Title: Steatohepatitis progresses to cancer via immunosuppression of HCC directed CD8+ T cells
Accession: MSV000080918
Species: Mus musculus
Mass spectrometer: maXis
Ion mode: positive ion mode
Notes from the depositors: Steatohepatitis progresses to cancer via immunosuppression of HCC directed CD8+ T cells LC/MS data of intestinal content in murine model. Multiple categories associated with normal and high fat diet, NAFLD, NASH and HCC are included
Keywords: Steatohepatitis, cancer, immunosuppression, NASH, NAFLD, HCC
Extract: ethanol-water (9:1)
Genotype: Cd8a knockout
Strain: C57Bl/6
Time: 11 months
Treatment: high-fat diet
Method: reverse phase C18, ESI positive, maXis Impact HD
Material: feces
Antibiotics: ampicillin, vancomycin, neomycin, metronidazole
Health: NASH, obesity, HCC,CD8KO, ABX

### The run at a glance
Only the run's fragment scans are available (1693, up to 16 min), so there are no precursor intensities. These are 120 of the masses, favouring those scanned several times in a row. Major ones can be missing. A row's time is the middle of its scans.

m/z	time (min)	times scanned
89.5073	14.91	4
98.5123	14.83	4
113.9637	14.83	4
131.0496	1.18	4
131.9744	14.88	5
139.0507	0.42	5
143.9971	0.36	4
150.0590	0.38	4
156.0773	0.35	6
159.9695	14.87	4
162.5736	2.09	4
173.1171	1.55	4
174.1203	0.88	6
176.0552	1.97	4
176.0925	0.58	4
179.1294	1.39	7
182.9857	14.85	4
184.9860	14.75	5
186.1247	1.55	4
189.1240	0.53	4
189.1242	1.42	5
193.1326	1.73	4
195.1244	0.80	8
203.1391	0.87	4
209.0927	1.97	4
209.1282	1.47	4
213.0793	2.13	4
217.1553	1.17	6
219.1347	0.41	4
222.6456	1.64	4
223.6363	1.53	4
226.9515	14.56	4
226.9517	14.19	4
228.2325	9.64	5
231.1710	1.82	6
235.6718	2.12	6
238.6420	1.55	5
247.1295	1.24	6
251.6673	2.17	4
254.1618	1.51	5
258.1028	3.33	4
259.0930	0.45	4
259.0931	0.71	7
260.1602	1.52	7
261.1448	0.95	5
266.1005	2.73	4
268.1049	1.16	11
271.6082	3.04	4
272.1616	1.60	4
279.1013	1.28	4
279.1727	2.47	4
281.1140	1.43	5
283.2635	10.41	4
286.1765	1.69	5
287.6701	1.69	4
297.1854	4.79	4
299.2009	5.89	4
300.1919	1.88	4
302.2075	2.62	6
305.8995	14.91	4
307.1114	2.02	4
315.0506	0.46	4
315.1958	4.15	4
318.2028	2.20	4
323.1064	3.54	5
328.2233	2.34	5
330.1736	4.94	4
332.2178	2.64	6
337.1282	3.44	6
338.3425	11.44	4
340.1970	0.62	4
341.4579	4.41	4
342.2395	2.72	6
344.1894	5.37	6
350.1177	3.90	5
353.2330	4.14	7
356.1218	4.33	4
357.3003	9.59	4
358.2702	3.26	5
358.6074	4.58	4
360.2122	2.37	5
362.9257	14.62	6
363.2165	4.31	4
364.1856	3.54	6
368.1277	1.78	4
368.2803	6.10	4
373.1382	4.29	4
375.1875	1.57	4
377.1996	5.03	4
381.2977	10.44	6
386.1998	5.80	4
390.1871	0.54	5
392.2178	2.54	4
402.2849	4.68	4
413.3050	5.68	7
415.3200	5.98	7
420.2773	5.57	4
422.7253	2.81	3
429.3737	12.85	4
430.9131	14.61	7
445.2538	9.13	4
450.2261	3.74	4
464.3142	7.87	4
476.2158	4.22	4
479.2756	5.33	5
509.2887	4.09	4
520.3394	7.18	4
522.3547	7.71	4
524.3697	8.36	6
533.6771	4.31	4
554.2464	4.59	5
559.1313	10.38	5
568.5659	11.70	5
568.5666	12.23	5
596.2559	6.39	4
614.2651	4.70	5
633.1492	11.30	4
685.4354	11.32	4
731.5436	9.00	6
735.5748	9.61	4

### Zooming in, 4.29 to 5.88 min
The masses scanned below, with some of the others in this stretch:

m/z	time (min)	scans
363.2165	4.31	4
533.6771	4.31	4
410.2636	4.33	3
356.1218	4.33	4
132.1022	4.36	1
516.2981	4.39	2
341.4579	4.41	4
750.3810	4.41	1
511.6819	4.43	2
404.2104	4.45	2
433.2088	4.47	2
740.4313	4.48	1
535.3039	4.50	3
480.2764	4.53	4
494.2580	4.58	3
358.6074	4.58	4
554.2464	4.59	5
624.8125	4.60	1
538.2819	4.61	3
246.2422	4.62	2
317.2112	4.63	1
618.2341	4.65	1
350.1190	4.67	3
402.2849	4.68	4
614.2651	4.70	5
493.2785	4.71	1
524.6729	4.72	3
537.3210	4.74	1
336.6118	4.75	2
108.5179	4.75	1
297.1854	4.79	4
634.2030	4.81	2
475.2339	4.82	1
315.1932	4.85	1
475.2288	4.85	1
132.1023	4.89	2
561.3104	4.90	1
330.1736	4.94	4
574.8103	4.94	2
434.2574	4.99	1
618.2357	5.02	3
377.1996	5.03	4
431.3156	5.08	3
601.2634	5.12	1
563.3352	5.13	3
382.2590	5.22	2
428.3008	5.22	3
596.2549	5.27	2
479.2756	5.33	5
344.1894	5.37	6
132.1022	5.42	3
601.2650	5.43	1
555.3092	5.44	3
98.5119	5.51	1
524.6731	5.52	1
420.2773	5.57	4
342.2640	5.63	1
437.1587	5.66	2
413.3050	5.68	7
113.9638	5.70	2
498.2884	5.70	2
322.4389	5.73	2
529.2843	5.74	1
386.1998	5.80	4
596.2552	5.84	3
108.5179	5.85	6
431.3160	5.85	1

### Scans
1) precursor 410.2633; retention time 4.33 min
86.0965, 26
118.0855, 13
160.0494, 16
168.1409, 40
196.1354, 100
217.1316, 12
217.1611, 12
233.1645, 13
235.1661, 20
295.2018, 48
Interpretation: C21H36N3O5+; most likely C21H35N3O5 as [M+H]+. No structure assigned. Likely class: Carboxylic acids and derivatives. A better scan would help confirm this.
Peak assignments: m/z 86.0965 C5H12N+ | m/z 118.0855 C5H12NO2+ | m/z 160.0494 C8H6N3O+ | m/z 217.1316 C13H17N2O+ | m/z 233.1645 C14H21N2O+ | m/z 235.1661 C10H23N2O4+ | m/z 295.2018 C16H27N2O3+

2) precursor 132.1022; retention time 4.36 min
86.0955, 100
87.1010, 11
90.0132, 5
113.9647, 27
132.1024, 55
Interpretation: [M+H]+ of C6H13NO2; a weak lead is Leucine, CC(C)CC(N)C(=O)O or something close to it. Likely class: Carboxylic acids and derivatives.
Peak assignments: m/z 86.0955 C5H12N+ (CH2O2 lost) | m/z 132.1024 precursor

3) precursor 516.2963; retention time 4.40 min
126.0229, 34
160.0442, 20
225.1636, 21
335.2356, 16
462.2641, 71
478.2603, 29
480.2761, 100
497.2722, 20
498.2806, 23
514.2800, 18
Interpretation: Tentative composition C26H46NO7S+. Likely class: Steroids and steroid derivatives.
Peak assignments: m/z 126.0229 C2H8NO3S+ | m/z 160.0442 C6H10NO2S+ | m/z 225.1636 C17H21+ | m/z 335.2356 C24H31O+ | m/z 480.2761 C26H42NO5S+ (2 H2O lost)

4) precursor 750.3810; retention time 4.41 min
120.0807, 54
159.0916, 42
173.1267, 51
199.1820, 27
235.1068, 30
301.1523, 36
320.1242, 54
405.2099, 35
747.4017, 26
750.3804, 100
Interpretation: Tentative composition C38H52N7O9+. A better scan would help confirm this.
Peak assignments: m/z 120.0807 C8H10N+ | m/z 159.0916 C10H11N2+ | m/z 199.1820 C11H23N2O+ | m/z 235.1068 C12H15N2O3+ | m/z 750.3804 precursor

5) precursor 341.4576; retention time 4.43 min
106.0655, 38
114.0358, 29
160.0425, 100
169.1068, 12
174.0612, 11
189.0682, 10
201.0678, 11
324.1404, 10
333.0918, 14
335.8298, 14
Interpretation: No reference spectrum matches. No confident formula. Fragments with one fitting formula: 106.0655 C7H8N+.

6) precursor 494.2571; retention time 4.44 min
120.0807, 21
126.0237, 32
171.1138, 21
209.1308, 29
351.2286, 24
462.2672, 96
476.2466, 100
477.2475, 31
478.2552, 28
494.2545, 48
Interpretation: Tentative composition C26H40NO6S+. A better scan would help confirm this.

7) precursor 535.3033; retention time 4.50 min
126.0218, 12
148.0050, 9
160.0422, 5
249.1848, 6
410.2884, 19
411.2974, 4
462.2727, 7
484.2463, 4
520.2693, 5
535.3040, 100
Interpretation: Tentative composition C25H47N2O8S+. A better scan would help confirm this.
Candidates for C25H46N2O8S [M+H]+, with the chance of each: C[N+](C)(C)CC(CC(=O)[O-])OC(=O)CCCCCCCC=CCCCCCC(=O)NCCS(=O)(=O)O (in silico) (0.13) | other (0.87)
Peak assignments: m/z 126.0218 C2H8NO3S+ | m/z 148.0050 C4H6NO3S+ | m/z 160.0422 C6H10NO2S+ | m/z 249.1848 C16H25O2+ | m/z 410.2884 C23H40NO5+ | m/z 411.2974 C20H43O8+ | m/z 535.3040 precursor

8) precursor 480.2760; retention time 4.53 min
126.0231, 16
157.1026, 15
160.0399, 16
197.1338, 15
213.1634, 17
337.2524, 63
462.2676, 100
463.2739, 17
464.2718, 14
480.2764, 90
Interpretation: Tentative composition C26H42NO5S+. Likely class: Steroids and steroid derivatives.
Peak assignments: m/z 126.0231 C2H8NO3S+ | m/z 157.1026 C12H13+ | m/z 160.0399 C9H6NO2+ | m/z 213.1634 C16H21+ | m/z 462.2676 C26H40NO4S+ (H2O lost) | m/z 480.2764 precursor

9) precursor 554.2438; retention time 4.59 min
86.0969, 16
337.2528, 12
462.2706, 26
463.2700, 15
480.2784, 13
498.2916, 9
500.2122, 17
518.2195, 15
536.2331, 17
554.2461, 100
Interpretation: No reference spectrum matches. No confident formula. Neutral losses: H2O to 536.2331, 2 H2O to 518.2195, 3 H2O to 500.2122. Fragments with one fitting formula: 86.0969 C5H12N+. Commonly read as 86.0969 (leucine or isoleucine immonium), though other structures fit.

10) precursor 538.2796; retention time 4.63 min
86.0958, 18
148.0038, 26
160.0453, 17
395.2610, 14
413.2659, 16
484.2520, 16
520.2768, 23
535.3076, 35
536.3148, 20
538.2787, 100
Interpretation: Tentative composition C26H45NNaO7S+. Likely class: Steroids and steroid derivatives.
Peak assignments: m/z 86.0958 C5H12N+ | m/z 538.2787 precursor

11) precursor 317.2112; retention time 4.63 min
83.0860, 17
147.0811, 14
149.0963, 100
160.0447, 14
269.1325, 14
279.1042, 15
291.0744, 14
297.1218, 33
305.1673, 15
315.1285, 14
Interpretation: C20H29O3+; most likely C20H28O3 as [M+H]+. No structure assigned. Some main peaks are unassigned, so the spectrum may be mixed.

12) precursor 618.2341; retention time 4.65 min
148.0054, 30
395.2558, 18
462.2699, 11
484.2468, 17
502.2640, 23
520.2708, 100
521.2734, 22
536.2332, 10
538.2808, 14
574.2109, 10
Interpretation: [M+Na]+ of C26H45NO10S2; a weak lead is 3-Sulfocholyltaurine, CC(CCC(=O)NCCS(=O)(=O)O)C1CCC2C3C(O)CC4CC(OS(=O)(=O)O)CCC4(C)C3CC(O)C12C or something close to it. Likely class: Steroids and steroid derivatives.
Candidates for C26H45NO10S2 [M+Na]+, with the chance of each: 3-Sulfocholyltaurine, CC(CCC(=O)NCCS(=O)(=O)O)C1CCC2C3C(O)CC4CC(OS(=O)(=O)O)CCC4(C)C3CC(O)C12C (0.17) | CC(CCC(=O)NCCS(=O)(=O)O)C1CCC2C3C(OS(=O)(=O)O)CC4CC(O)CCC4(C)C3CC(O)C12C (0.06) | CC(CCC(=O)NCCS(=O)(=O)O)C1CCC2C3C(O)CC4CC(O)CCC4(C)C3CC(OS(=O)(=O)O)C12C (in silico) (0.03) | other (0.74)
Peak assignments: m/z 520.2708 C26H43NNaO6S+ (H2O4S lost) | m/z 538.2808 C26H45NNaO7S+ (SO3 lost)

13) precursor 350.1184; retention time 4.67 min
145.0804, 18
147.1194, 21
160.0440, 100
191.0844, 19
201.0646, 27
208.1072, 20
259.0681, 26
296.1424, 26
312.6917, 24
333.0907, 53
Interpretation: [M+H]+ of C16H19N3O4S; a weak lead is Ampicillin, CC1(C)SC2C(NC(=O)C(N)c3ccccc3)C(=O)N2C1C(=O)O or something close to it.
Peak assignments: m/z 145.0804 C6H13N2S+ | m/z 160.0440 C6H10NO2S+ | m/z 201.0646 C11H9N2O2+ | m/z 208.1072 C10H14N3O2+ | m/z 333.0907 C16H17N2O4S+ (NH3 lost)

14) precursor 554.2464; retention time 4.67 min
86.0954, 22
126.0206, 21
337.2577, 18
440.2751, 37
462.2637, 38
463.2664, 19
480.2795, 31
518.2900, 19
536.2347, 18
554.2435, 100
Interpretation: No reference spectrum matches. No confident formula. Neutral losses: H2O to 536.2347. Fragments with one fitting formula: 86.0954 C5H12N+. Commonly read as 86.0954 (leucine or isoleucine immonium), though other structures fit.

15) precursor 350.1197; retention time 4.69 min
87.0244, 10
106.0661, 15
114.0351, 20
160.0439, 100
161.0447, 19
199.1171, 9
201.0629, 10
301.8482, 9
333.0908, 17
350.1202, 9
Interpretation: [M+H]+ of C16H19N3O4S; a weak lead is Ampicillin, CC1(C)SC2C(NC(=O)C(N)c3ccccc3)C(=O)N2C1C(=O)O or something close to it.
Peak assignments: m/z 106.0661 C7H8N+ | m/z 160.0439 C6H10NO2S+ | m/z 333.0908 C16H17N2O4S+ (NH3 lost) | m/z 350.1202 precursor

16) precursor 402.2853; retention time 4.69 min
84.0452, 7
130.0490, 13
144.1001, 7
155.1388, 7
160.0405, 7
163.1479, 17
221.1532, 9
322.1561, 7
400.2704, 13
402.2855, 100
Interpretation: Composition C21H40NO6+; not identified further. A better scan would help confirm this.

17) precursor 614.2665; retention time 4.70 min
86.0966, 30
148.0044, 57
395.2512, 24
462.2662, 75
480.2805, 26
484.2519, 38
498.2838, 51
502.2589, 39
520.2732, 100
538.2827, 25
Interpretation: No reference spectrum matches. No confident formula. Fragments with one fitting formula: 86.0966 C5H12N+. Commonly read as 86.0966 (leucine or isoleucine immonium), though other structures fit.

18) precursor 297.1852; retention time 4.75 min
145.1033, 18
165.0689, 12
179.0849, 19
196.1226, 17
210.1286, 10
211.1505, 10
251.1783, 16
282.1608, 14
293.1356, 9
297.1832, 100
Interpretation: Tentative composition C20H25O2+.

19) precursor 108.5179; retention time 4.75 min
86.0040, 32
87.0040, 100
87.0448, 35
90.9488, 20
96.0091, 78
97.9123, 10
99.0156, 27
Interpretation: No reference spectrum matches. No confident formula.

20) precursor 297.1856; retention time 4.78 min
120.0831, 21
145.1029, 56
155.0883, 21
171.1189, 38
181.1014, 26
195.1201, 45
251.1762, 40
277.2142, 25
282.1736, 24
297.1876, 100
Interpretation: Tentative composition C20H25O2+. Some main peaks are unassigned, so the spectrum may be mixed.

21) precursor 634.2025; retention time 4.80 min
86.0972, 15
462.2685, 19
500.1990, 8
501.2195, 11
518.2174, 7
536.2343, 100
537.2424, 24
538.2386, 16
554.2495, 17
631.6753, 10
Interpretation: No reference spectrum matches. No confident formula. Neutral losses: SO3 to 554.2495. Fragments with one fitting formula: 86.0972 C5H12N+. Commonly read as 86.0972 (leucine or isoleucine immonium), though other structures fit.

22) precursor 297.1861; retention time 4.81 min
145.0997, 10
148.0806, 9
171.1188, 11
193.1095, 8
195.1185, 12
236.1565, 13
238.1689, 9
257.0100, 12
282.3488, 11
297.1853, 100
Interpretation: Composition C20H25O2+; not identified further. A better scan would help confirm this.

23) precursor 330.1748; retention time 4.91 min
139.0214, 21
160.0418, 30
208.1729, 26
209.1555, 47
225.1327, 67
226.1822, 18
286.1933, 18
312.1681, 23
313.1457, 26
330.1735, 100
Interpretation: Tentative composition C16H28NO4S+. A better scan would help confirm this.
Peak assignments: m/z 139.0214 C7H7OS+ | m/z 160.0418 C6H10NO2S+ | m/z 209.1555 C13H21O2+ | m/z 225.1327 C13H21OS+ | m/z 226.1822 C13H24NO2+ | m/z 313.1457 C16H25O4S+ (NH3 lost) | m/z 330.1735 precursor

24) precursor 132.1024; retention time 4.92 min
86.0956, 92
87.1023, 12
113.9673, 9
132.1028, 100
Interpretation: [M+H]+ of C6H13NO2; a weak lead is Leucine, CC(C)CC(N)C(=O)O or something close to it. Likely class: Carboxylic acids and derivatives.
Peak assignments: m/z 86.0956 C5H12N+ (CH2O2 lost) | m/z 132.1028 precursor

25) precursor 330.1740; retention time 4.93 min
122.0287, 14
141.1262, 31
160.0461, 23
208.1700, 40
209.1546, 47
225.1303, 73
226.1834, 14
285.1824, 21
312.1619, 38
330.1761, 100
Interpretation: Tentative composition C16H28NO4S+.
Peak assignments: m/z 122.0287 C3H8NO2S+ | m/z 141.1262 C9H17O+ | m/z 208.1700 C13H22NO+ | m/z 209.1546 C13H21O2+ | m/z 225.1303 C13H21OS+ | m/z 312.1619 C16H26NO3S+ (H2O lost) | m/z 330.1761 precursor

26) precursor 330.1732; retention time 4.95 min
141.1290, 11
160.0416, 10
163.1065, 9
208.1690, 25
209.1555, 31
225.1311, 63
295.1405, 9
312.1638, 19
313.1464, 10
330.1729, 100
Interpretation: C16H28NO4S+; most likely C16H27NO4S as [M+H]+. No structure assigned. Likely class: Carboxylic acids and derivatives.
Peak assignments: m/z 141.1290 C9H17O+ | m/z 160.0416 C6H10NO2S+ | m/z 208.1690 C13H22NO+ | m/z 209.1555 C13H21O2+ | m/z 225.1311 C13H21OS+ | m/z 312.1638 C16H26NO3S+ (H2O lost) | m/z 313.1464 C16H25O4S+ (NH3 lost) | m/z 330.1729 precursor

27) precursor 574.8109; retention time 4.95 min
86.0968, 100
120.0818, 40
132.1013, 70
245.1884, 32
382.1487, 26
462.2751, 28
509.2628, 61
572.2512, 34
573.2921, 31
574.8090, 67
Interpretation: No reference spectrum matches. No confident formula. Fragments with one fitting formula: 86.0968 C5H12N+. Commonly read as 86.0968 (leucine or isoleucine immonium), though other structures fit.

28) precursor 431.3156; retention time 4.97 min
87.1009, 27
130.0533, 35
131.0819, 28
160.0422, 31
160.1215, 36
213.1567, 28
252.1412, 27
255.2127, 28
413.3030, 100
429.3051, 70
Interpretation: Composition C27H43O4+; not identified further. A better scan would help confirm this. Some main peaks are unassigned, so the spectrum may be mixed.

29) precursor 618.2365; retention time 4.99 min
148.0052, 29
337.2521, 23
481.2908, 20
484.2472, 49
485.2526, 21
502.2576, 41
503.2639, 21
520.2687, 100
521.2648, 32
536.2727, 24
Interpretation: Tentative composition C26H45NNaO10S2+.
Peak assignments: m/z 520.2687 C26H43NNaO6S+ (H2O4S lost)

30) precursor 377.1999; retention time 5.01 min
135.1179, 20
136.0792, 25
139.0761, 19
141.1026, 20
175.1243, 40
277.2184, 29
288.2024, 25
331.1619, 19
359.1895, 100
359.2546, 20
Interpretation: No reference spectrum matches. Formula candidates: C19H29N4O2S+, score 0.20. Neutral losses: H2O to 359.1895. Fragments with one fitting formula: 135.1179 C10H15+.

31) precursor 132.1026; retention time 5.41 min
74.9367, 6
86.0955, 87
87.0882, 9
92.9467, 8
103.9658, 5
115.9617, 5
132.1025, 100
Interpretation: C6H14NO2+; most likely C6H13NO2 as [M+H]+. No structure assigned. Likely class: Carboxylic acids and derivatives.
Candidates for C6H13NO2 [M+H]+, with the chance of each: Isoleucine, CCC(C)C(N)C(=O)O (0.21) | Leucine, CC(C)CC(N)C(=O)O (0.06) | other (0.73)
Peak assignments: m/z 86.0955 C5H12N+ (CH2O2 lost) | m/z 132.1025 precursor

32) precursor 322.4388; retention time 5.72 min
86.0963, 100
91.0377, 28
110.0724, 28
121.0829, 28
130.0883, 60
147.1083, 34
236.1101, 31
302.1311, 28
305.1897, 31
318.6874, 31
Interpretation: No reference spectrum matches. No confident formula. Fragments with one fitting formula: 91.0377 C3H7O3+, 86.0963 C5H12N+. Commonly read as 86.0963 (leucine or isoleucine immonium), though other structures fit.

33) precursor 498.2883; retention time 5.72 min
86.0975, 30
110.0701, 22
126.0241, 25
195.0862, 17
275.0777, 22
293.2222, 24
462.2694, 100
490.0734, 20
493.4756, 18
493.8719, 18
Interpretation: Tentative composition C26H44NO6S+. Likely class: Steroids and steroid derivatives.
Peak assignments: m/z 86.0975 C5H12N+ | m/z 195.0862 C7H15O6+ | m/z 462.2694 C26H40NO4S+ (2 H2O lost)

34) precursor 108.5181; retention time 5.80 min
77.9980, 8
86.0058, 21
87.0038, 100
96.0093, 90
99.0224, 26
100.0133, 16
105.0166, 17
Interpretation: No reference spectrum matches. No confident formula.

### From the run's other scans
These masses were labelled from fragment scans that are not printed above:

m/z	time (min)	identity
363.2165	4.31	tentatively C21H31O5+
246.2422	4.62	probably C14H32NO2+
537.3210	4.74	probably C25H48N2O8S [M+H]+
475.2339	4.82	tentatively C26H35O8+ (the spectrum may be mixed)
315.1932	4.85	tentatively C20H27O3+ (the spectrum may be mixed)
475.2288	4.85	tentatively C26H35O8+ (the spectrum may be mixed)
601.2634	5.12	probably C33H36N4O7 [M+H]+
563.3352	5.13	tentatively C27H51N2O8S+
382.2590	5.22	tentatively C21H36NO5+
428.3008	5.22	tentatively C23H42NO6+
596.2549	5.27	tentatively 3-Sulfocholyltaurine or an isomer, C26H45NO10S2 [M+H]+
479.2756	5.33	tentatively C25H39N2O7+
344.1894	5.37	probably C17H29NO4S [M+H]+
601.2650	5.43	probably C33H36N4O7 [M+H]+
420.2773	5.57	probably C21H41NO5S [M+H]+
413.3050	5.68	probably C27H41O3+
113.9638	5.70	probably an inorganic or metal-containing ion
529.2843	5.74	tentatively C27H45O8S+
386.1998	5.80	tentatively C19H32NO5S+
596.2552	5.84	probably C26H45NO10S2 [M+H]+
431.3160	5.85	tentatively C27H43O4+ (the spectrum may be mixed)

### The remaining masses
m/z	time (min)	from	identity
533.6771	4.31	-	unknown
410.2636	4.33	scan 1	probably C21H35N3O5 [M+H]+
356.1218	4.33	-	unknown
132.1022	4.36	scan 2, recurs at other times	tentatively Leucine or an isomer, C6H13NO2 [M+H]+ (perhaps background, or a peak's tail)
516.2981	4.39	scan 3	tentatively C26H46NO7S+
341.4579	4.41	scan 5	unknown
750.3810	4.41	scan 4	tentatively C38H52N7O9+
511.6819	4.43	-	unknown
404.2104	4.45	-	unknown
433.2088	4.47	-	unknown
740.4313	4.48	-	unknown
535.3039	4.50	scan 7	tentatively C25H47N2O8S+
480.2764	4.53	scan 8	tentatively C26H42NO5S+
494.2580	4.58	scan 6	tentatively C26H40NO6S+
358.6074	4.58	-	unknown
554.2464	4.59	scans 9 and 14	unknown
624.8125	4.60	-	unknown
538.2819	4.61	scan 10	tentatively C26H45NNaO7S+
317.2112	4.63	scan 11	probably C20H28O3 [M+H]+ (the spectrum may be mixed)
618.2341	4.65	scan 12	tentatively 3-Sulfocholyltaurine or an isomer, C26H45NO10S2 [M+Na]+
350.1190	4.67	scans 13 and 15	tentatively Ampicillin or an isomer, C16H19N3O4S [M+H]+
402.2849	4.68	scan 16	probably C21H40NO6+
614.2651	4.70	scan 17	unknown
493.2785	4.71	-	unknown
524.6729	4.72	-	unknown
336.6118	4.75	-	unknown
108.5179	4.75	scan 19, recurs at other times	unknown (perhaps background, or a peak's tail)
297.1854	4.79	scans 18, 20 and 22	tentatively C20H25O2+
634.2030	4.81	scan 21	unknown
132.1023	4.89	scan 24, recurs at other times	tentatively Leucine or an isomer, C6H13NO2 [M+H]+ (perhaps background, or a peak's tail)
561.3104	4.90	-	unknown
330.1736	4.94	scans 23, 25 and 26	probably C16H27NO4S [M+H]+
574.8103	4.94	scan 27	unknown
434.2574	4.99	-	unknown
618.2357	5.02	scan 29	tentatively C26H45NNaO10S2+
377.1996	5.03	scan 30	unknown
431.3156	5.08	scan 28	probably C27H43O4+ (the spectrum may be mixed)
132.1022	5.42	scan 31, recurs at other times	probably C6H13NO2 [M+H]+ (perhaps background, or a peak's tail)
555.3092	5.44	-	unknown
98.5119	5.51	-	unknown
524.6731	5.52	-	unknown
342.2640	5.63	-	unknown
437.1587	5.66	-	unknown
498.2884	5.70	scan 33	tentatively C26H44NO6S+
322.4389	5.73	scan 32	unknown
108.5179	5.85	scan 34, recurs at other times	unknown (perhaps background, or a peak's tail)